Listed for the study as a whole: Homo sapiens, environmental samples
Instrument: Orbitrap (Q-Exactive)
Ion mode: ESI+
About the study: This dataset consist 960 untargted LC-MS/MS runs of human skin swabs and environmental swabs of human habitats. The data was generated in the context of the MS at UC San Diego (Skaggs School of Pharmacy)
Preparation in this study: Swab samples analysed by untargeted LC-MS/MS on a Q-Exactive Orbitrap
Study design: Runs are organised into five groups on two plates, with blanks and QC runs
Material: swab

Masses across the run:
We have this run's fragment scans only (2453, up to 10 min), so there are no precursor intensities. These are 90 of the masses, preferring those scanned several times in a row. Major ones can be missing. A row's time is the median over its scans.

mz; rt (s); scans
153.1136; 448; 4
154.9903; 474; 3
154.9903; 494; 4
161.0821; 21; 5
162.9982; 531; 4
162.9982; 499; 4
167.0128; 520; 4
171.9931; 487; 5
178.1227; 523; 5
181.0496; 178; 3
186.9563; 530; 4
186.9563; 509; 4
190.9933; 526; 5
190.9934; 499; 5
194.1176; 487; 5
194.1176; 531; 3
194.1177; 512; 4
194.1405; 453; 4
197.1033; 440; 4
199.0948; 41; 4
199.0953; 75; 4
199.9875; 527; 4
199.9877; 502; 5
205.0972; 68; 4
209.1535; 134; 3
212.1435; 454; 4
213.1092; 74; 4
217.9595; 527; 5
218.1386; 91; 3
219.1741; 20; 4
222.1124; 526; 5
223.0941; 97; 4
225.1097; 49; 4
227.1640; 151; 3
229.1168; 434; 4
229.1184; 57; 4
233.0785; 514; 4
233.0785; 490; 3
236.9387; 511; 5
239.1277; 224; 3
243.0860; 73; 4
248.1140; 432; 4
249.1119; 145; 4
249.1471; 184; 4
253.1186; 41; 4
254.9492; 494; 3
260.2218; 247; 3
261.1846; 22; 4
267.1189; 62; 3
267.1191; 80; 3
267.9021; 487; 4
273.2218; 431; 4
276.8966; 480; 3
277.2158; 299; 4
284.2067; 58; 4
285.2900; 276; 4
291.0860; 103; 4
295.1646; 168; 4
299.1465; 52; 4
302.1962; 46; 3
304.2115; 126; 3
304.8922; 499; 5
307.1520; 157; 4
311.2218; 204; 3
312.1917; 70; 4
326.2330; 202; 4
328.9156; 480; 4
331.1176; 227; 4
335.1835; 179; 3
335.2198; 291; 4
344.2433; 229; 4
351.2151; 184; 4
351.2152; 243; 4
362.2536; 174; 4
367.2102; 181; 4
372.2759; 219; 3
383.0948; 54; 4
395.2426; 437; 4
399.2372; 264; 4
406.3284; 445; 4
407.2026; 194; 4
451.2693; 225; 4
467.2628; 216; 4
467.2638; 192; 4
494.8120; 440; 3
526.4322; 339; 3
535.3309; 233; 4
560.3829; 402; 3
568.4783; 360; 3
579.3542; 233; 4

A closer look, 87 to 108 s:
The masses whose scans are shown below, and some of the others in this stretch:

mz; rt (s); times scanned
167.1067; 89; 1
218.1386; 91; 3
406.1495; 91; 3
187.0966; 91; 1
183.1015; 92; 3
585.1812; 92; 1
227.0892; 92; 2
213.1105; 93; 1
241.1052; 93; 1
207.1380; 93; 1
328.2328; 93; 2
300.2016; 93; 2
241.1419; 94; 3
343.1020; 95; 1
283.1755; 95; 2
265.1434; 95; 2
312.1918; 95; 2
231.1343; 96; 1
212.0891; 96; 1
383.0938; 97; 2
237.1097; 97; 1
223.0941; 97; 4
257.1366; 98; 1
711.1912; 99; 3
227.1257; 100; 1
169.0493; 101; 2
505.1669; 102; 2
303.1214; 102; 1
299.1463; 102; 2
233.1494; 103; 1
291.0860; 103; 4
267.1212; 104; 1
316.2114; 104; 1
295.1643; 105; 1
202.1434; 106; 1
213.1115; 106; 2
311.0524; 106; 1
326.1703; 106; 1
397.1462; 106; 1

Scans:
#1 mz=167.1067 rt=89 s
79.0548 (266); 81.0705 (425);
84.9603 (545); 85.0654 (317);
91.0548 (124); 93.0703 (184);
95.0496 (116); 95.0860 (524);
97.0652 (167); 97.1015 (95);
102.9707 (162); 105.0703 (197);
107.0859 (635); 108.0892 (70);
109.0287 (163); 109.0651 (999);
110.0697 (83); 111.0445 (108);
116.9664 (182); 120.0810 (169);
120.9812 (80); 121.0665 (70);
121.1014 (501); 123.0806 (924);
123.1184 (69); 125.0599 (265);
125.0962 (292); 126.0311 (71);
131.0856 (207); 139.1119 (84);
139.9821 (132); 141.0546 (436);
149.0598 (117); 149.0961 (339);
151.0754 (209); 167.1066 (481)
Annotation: Precursor ion composition C10H15O2+; no structure assigned.
Peak assignments: 79.0548: C6H7+ (loss of C4H8O2); 81.0705: C6H9+ (loss of C4H6O2); 85.0654: C5H9O+ (loss of C5H6O); 91.0548: C7H7+ (loss of C3H8O2); 93.0703: C7H9+ (loss of C3H6O2); 95.0496: C6H7O+ (loss of C4H8O); 95.0860: C7H11+ (loss of C3H4O2); 97.0652: C6H9O+ (loss of C4H6O); 97.1015: C7H13+ (loss of C3H2O2); 105.0703: C8H9+ (loss of C2H6O2); 107.0859: C8H11+ (loss of C2H4O2); 109.0287: C6H5O2+ (loss of C4H10); 109.0651: C7H9O+ (loss of C3H6O); 111.0445: C6H7O2+ (loss of C4H8); 121.1014: C9H13+ (loss of CH2O2); 123.0806: C8H11O+ (loss of C2H4O); 125.0599: C7H9O2+ (loss of C3H6); 125.0962: C8H13O+ (loss of C2H2O); 131.0856: C10H11+ (loss of 2 H2O); 139.1119: C9H15O+ (loss of CO); 149.0961: C10H13O+ (loss of H2O); 151.0754: C9H11O2+ (loss of CH4); 167.1066: C10H15O2+ precursor

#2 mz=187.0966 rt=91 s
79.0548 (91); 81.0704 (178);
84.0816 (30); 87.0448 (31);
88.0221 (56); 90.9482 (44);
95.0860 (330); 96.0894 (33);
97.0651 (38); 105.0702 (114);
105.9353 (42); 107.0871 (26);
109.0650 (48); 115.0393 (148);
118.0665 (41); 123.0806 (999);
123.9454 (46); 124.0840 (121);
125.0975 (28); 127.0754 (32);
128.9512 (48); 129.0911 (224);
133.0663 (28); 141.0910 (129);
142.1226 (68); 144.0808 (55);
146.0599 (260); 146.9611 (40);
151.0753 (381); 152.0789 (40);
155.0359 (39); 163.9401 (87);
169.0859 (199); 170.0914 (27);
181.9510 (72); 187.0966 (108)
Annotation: Ion formula C9H15O4+; adduct and structure open.
Peak assignments: 79.0548: C6H7+ (loss of C3H8O4); 81.0704: C6H9+ (loss of C3H6O4); 95.0860: C7H11+ (loss of C2H4O4); 105.0702: C8H9+; 109.0650: C7H9O+ (loss of C2H6O3); 115.0393: C5H7O3+ (loss of C4H8O); 123.0806: C8H11O+ (loss of CH2O2 + H2O); 129.0911: C7H13O2+ (loss of C2H2O2); 141.0910: C8H13O2+ (loss of CH2O2); 151.0753: C9H11O2+ (loss of 2 H2O); 169.0859: C9H13O3+ (loss of H2O); 187.0966: C9H15O4+ precursor

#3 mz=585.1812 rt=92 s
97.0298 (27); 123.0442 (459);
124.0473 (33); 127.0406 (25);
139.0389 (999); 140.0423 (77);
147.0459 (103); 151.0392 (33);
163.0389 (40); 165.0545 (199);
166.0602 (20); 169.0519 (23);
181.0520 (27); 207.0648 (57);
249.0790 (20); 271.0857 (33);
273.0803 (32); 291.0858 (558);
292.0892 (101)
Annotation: Ion formula C26H33O15+; adduct and structure open. Likely class: Flavonoids.
Peak assignments: 123.0442: C7H7O2+; 139.0389: C7H7O3+; 165.0545: C9H9O3+; 207.0648: C11H11O4+; 291.0858: C15H15O6+

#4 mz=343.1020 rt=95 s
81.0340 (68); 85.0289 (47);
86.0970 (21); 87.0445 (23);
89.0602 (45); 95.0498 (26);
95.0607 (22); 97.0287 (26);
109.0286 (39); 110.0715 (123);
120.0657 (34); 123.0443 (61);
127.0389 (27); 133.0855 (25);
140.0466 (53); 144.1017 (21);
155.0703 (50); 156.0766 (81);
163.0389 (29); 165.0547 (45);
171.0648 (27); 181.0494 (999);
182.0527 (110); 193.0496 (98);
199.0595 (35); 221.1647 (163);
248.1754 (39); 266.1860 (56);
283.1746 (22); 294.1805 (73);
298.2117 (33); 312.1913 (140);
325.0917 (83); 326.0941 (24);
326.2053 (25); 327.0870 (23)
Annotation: Ion formula C15H19O9+; adduct and structure open.
Peak assignments: 81.0340: C5H5O+; 85.0289: C4H5O2+; 89.0602: C4H9O2+; 123.0443: C7H7O2+; 155.0703: C8H11O3+ (loss of C7H8O6); 165.0547: C9H9O3+ (loss of C6H10O6); 181.0494: C9H9O4+ (loss of C6H10O5); 193.0496: C10H9O4+ (loss of C5H10O5); 325.0917: C15H17O8+ (loss of H2O)

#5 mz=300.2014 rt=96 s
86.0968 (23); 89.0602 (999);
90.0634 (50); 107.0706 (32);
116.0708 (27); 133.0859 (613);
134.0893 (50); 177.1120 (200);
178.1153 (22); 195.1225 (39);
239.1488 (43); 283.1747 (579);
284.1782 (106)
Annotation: Best structure, with high confidence: Hexaethylene glycol, OCCOCCOCCOCCOCCOCCO (C12H26O7, [M+NH4]+). Likely class: Organooxygen compounds.
Chance of each structure for C12H26O7 [M+NH4]+: 0.94 Hexaethylene glycol, OCCOCCOCCOCCOCCOCCO; 0.06 none of these
Peak assignments: 89.0602: C4H9O2+; 133.0859: C6H13O3+; 239.1488: C10H23O6+ (loss of C2H7NO); 283.1747: C12H27O7+ (loss of NH3)

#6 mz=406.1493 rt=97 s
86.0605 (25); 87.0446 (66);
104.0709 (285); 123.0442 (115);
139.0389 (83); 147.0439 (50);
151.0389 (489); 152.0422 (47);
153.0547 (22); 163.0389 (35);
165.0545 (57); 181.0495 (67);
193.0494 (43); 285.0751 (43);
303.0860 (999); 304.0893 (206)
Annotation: C20H24NO8+; most likely C20H23NO8 as [M+H]+. No structure assigned. Likely class: Flavonoids.
Chance of each structure for C20H23NO8 [M+H]+: 0.20 O=C(O)CCCNCc1c(O)cc(O)c2c1OC(c1ccc(O)c(O)c1)C(O)C2 (in silico); 0.80 none of these
Peak assignments: 87.0446: C4H7O2+; 104.0709: C4H10NO2+; 123.0442: C7H7O2+; 139.0389: C7H7O3+; 147.0439: C9H7O2+; 151.0389: C8H7O3+; 165.0545: C9H9O3+; 181.0495: C9H9O4+; 193.0494: C10H9O4+; 285.0751: C16H13O5+ (loss of C4H11NO3); 303.0860: C16H15O6+ (loss of C4H9NO2)

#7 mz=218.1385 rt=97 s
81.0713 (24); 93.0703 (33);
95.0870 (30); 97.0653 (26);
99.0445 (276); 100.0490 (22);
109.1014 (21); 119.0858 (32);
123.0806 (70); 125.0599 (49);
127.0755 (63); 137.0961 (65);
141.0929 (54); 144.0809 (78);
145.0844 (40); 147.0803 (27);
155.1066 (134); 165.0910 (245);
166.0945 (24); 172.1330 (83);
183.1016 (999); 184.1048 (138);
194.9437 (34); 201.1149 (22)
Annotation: Ion formula C10H20NO4+; adduct and structure open.
Peak assignments: 99.0445: C5H7O2+ (loss of C5H13NO2); 123.0806: C8H11O+; 125.0599: C7H9O2+; 127.0755: C7H11O2+ (loss of C3H9NO2); 137.0961: C9H13O+; 155.1066: C9H15O2+ (loss of CH5NO2); 165.0910: C10H13O2+ (loss of 2 H2O + NH3); 172.1330: C9H18NO2+ (loss of CH2O2); 183.1016: C10H15O3+ (loss of H2O + NH3)

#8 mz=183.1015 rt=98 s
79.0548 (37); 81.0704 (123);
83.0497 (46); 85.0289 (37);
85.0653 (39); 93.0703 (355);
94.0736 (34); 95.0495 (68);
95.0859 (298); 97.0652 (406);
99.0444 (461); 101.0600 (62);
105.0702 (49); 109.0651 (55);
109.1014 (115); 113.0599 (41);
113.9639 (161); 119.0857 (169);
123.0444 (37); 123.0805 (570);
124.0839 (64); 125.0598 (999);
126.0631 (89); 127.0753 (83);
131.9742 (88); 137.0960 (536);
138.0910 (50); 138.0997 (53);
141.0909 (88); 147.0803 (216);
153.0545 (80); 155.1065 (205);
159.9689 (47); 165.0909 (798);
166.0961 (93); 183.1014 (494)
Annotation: Ion formula C10H15O3+; adduct and structure open.
Peak assignments: 81.0704: C6H9+ (loss of C4H6O3); 83.0497: C5H7O+ (loss of C5H8O2); 93.0703: C7H9+ (loss of C3H6O3); 95.0495: C6H7O+ (loss of C4H8O2); 95.0859: C7H11+ (loss of C3H4O3); 97.0652: C6H9O+ (loss of C4H6O2); 99.0444: C5H7O2+ (loss of C5H8O); 101.0600: C5H9O2+ (loss of C5H6O); 105.0702: C8H9+ (loss of C2H6O3); 109.0651: C7H9O+ (loss of C3H6O2); 109.1014: C8H13+ (loss of C2H2O3); 113.0599: C6H9O2+ (loss of C4H6O); 119.0857: C9H11+ (loss of CH2O2 + H2O); 123.0805: C8H11O+ (loss of C2H4O2); 125.0598: C7H9O2+ (loss of C3H6O); 127.0753: C7H11O2+ (loss of C3H4O); 137.0960: C9H13O+ (loss of CH2O2); 141.0909: C8H13O2+ (loss of C2H2O); 147.0803: C10H11O+ (loss of 2 H2O); 153.0545: C8H9O3+ (loss of C2H6); 155.1065: C9H15O2+ (loss of CO); 165.0909: C10H13O2+ (loss of H2O); 183.1014: C10H15O3+ precursor

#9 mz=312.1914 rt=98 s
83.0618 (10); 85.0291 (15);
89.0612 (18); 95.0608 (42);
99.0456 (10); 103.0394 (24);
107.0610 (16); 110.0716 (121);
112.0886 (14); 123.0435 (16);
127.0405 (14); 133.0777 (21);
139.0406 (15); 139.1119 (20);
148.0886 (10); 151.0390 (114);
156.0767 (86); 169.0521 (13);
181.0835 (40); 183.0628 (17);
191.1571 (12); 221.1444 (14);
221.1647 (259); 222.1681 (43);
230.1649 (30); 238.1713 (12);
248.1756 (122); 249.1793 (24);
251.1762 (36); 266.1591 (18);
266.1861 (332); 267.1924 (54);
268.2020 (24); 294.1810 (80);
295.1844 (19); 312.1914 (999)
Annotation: C15H26N3O4+; most likely C15H25N3O4 as [M+H]+. No structure assigned. Likely class: Carboxylic acids and derivatives.
Peak assignments: 85.0291: C4H5O2+; 95.0608: C5H7N2+; 103.0394: C4H7O3+; 107.0610: C6H7N2+; 110.0716: C5H8N3+; 123.0435: C7H7O2+ (loss of C8H19N3O2); 139.1119: C9H15O+ (loss of C6H11N3O3); 151.0390: C8H7O3+ (loss of C7H19N3O); 156.0767: C6H10N3O2+ (loss of C9H16O2); 221.1647: C13H21N2O+ (loss of C2H5NO3); 230.1649: C14H20N3+; 248.1756: C14H22N3O+ (loss of CH2O2 + H2O); 251.1762: C14H23N2O2+ (loss of CH3NO2); 266.1861: C14H24N3O2+ (loss of CH2O2); 268.2020: C14H26N3O2+ (loss of CO2); 294.1810: C15H24N3O3+ (loss of H2O); 312.1914: C15H26N3O4+ precursor

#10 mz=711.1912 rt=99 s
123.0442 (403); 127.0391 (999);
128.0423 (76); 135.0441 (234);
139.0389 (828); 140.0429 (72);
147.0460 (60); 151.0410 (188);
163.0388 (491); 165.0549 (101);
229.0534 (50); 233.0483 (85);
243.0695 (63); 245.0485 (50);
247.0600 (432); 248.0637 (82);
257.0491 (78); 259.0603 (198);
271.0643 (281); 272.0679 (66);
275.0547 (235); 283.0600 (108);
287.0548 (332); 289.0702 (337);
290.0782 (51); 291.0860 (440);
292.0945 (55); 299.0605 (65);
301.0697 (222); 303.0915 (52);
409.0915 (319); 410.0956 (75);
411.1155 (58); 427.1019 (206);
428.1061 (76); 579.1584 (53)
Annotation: C35H35O16+; most likely C35H34O16 as [M+H]+. No structure assigned. Likely class: Flavonoids.
Chance of each structure for C35H34O16 [M+H]+: 0.16 Oc1cc(O)c2c(c1)OC(c1ccc(O)c(O)c1)C(OC1OCC(O)C(O)C1O)C2c1c(O)cc(O)c2c1OC(c1ccc(O)c(O)c1)C(O)C2 (in silico); 0.06 Oc1cc(O)c2c(c1)OC(c1ccc(O)c(O)c1)C(O)C2c1c(OC2OCC(O)C(O)C2O)cc(O)c2c1OC(c1ccc(O)c(O)c1)C(O)C2; 0.78 none of these
Peak assignments: 123.0442: C7H7O2+; 127.0391: C6H7O3+; 135.0441: C8H7O2+; 139.0389: C7H7O3+; 163.0388: C9H7O3+; 165.0549: C9H9O3+; 247.0600: C13H11O5+; 259.0603: C14H11O5+; 275.0547: C14H11O6+; 283.0600: C16H11O5+; 287.0548: C15H11O6+; 289.0702: C15H13O6+; 291.0860: C15H15O6+; 299.0605: C9H15O11+; 301.0697: C16H13O6+; 303.0915: C9H19O11+; 409.0915: C22H17O8+; 427.1019: C22H19O9+

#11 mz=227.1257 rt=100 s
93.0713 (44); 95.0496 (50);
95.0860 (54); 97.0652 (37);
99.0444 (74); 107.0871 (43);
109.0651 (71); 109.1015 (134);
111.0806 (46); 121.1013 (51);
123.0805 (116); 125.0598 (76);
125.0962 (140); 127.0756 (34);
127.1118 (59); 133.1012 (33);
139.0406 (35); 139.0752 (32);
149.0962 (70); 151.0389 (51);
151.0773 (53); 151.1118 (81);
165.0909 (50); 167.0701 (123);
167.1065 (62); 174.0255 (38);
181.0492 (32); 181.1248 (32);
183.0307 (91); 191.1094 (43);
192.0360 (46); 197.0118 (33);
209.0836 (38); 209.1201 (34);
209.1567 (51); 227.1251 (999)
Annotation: Ion formula C10H20NaO4+; adduct and structure open. Possibly formed in the source.
Peak assignments: 95.0496: C6H7O+; 95.0860: C7H11+; 97.0652: C6H9O+; 99.0444: C5H7O2+; 109.0651: C7H9O+; 109.1015: C8H13+; 111.0806: C7H11O+; 121.1013: C9H13+; 123.0805: C8H11O+; 125.0598: C7H9O2+; 125.0962: C8H13O+; 127.0756: C7H11O2+; 127.1118: C8H15O+ (loss of C2H5NaO3); 133.1012: C10H13+; 139.0752: C8H11O2+; 149.0962: C10H13O+; 151.1118: C10H15O+; 167.1065: C10H15O2+; 227.1251: C10H20NaO4+ precursor

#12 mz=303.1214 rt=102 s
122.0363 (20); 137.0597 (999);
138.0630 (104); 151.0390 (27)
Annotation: C17H19O5+; most likely C17H18O5 as [M+H]+. No structure assigned.
Peak assignments: 137.0597: C8H9O2+ (loss of C9H10O3)

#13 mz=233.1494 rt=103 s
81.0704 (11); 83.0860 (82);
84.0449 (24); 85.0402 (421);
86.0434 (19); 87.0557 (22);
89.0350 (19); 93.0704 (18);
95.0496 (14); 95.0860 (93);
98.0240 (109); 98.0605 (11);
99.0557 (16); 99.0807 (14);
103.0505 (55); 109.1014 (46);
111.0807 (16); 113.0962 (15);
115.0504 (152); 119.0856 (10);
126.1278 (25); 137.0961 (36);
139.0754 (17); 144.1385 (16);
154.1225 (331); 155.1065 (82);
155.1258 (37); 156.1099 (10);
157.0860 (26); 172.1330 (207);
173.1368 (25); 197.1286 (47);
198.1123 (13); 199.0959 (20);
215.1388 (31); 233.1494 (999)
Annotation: Ion formula C10H21N2O4+; adduct and structure open.
Peak assignments: 83.0860: C6H11+ (loss of C4H10N2O4); 84.0449: C4H6NO+ (loss of C6H15NO3); 85.0402: C3H5N2O+ (loss of C7H16O3); 87.0557: C3H7N2O+ (loss of C7H14O3); 89.0350: C2H5N2O2+ (loss of C8H16O2); 93.0704: C7H9+; 95.0860: C7H11+ (loss of C3H10N2O4); 98.0240: C4H4NO2+; 103.0505: C3H7N2O2+ (loss of C7H14O2); 109.1014: C8H13+ (loss of C2H8N2O4); 115.0504: C4H7N2O2+ (loss of C6H14O2); 126.1278: C8H16N+ (loss of C2H5NO4); 137.0961: C9H13O+; 139.0754: C8H11O2+; 154.1225: C9H16NO+ (loss of CH5NO3); 155.1065: C9H15O2+ (loss of CH6N2O2); 157.0860: C8H13O3+ (loss of C2H8N2O); 172.1330: C9H18NO2+ (loss of CH3NO2); 197.1286: C10H17N2O2+ (loss of 2 H2O); 215.1388: C10H19N2O3+ (loss of H2O); 233.1494: C10H21N2O4+ precursor

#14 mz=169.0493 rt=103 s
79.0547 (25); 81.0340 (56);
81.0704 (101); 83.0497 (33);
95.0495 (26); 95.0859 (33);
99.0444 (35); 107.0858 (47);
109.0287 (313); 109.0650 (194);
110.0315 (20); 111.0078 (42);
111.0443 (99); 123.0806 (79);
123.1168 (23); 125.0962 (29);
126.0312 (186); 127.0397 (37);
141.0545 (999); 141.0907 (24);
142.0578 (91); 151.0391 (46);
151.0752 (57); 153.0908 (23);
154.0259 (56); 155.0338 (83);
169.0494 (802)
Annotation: Ion formula C8H9O4+; adduct and structure open.
Peak assignments: 81.0340: C5H5O+ (loss of C3H4O3); 81.0704: C6H9+ (loss of C2O4); 109.0287: C6H5O2+ (loss of C2H4O2); 111.0078: C5H3O3+ (loss of C3H6O); 111.0443: C6H7O2+ (loss of C2H2O2); 126.0312: C6H6O3+•; 141.0545: C7H9O3+ (loss of CO); 151.0391: C8H7O3+ (loss of H2O); 155.0338: C7H7O4+ (loss of CH2); 169.0494: C8H9O4+ precursor

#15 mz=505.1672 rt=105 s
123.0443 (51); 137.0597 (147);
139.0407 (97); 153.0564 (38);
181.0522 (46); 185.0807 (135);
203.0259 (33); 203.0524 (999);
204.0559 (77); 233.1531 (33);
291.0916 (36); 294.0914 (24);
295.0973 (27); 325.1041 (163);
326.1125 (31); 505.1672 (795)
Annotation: Level 3: C23H30O11 | [M+Na]+ | Hovetrichoside A or isomer | COc1cc(C(CO)C(OC2OC(CO)C(O)C(O)C2O)c2ccc(O)c(OC)c2)ccc1O. Class: Phenylpropanoids and polyketides / Stilbenes.
Peak assignments: 137.0597: C8H9O2+; 203.0524: C6H12NaO6+; 325.1041: C17H18NaO5+ (loss of C6H12O6); 505.1672: C23H30NaO11+ precursor

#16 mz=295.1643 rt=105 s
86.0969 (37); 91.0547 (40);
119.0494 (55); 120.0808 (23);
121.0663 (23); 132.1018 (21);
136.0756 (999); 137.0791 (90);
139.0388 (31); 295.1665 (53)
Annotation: C15H22N2O4, seen as [M+H]+. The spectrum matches H-Tyr-Leu-OH, CC(C)CC(NC(=O)C(N)Cc1ccc(O)cc1)C(=O)O (MSI level 2). Alternative with the same formula: H-Tyr-Ile-OH (CCC(C)C(NC(=O)C(N)Cc1ccc(O)cc1)C(=O)O). (Organic acids and derivatives > Carboxylic acids and derivatives).
Peak assignments: 86.0969: C5H12N+; 91.0547: C7H7+; 119.0494: C8H7O+ (loss of C7H16N2O3); 132.1018: C6H14NO2+ (loss of C9H9NO2); 136.0756: C8H10NO+ (loss of C7H13NO3); 295.1665: C15H23N2O4+ precursor

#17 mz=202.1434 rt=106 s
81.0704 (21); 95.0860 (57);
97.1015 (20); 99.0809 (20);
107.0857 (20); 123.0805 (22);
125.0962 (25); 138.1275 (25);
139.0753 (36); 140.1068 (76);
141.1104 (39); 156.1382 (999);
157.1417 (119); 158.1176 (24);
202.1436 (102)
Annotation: C10H20NO3+; most likely C10H19NO3 as [M+H]+. No structure assigned. Likely class: Carboxylic acids and derivatives.
Peak assignments: 95.0860: C7H11+ (loss of C3H9NO3); 140.1068: C8H14NO+ (loss of C2H6O2); 156.1382: C9H18NO+ (loss of CH2O2); 202.1436: C10H20NO3+ precursor

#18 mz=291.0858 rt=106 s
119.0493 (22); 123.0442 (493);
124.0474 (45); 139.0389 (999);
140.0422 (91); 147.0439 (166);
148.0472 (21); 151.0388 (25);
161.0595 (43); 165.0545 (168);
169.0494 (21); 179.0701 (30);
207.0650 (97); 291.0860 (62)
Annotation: epicatechin, C15H14O6, [M+H]+, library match (level 2). SMILES Oc1cc(O)c2c(c1)OC(c1ccc(O)c(O)c1)C(O)C2 Ambiguous: 3`,4,4`,5,7-Pentahydroxyflavan (Oc1cc(O)c2c(c1)OC(c1ccc(O)c(O)c1)CC2O) fits too. (Flavonoids).
Peak assignments: 119.0493: C8H7O+ (loss of C7H8O5); 123.0442: C7H7O2+ (loss of C8H8O4); 139.0389: C7H7O3+ (loss of C8H8O3); 147.0439: C9H7O2+ (loss of C6H8O4); 151.0388: C8H7O3+ (loss of C7H8O3); 161.0595: C10H9O2+ (loss of C5H6O4); 165.0545: C9H9O3+ (loss of C6H6O3); 169.0494: C8H9O4+ (loss of C7H6O2); 179.0701: C10H11O3+ (loss of C5H4O3); 207.0650: C11H11O4+ (loss of C4H4O2); 291.0860: C15H15O6+ precursor

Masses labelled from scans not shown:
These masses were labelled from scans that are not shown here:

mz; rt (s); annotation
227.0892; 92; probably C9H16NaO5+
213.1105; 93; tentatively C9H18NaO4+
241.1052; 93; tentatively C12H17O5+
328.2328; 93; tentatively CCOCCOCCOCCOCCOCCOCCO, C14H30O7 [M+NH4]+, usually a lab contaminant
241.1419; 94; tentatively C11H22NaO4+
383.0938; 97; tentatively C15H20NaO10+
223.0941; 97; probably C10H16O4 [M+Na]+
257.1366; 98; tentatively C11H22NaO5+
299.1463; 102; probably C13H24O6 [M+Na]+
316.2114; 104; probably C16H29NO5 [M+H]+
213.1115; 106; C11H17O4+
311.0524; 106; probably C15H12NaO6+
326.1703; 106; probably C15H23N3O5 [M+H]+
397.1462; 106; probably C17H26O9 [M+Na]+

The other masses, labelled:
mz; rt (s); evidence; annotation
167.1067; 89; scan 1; C10H15O2+
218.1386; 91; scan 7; C10H20NO4+
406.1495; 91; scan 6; probably C20H23NO8 [M+H]+
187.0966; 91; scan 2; C9H15O4+
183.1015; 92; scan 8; C10H15O3+
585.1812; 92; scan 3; C26H33O15+
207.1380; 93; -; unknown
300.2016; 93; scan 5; Hexaethylene glycol, C12H26O7 [M+NH4]+, usually a lab contaminant
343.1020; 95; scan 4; C15H19O9+
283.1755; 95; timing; probably [M+H]+ of the molecule that gives 300.2016 (Hexaethylene glycol), usually a lab contaminant
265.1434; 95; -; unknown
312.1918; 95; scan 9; probably C15H25N3O4 [M+H]+
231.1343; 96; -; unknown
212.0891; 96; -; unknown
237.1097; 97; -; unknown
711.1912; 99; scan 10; probably C35H34O16 [M+H]+
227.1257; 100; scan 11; probably C10H20NaO4+
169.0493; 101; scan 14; C8H9O4+
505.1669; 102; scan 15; tentatively Hovetrichoside A or an isomer, C23H30O11 [M+Na]+
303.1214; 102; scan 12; probably C17H18O5 [M+H]+
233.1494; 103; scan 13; C10H21N2O4+
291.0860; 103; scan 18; putatively epicatechin or an isomer, C15H14O6 [M+H]+
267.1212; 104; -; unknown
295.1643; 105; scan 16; putatively H-Tyr-Leu-OH or an isomer, C15H22N2O4 [M+H]+
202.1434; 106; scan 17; probably C10H19NO3 [M+H]+

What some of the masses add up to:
- At 93 s, 2 masses probably come from one molecule, Hexaethylene glycol (C12H26O7), usually a lab contaminant: 300.2016 [M+NH4]+ and 283.1755 [M+H]+.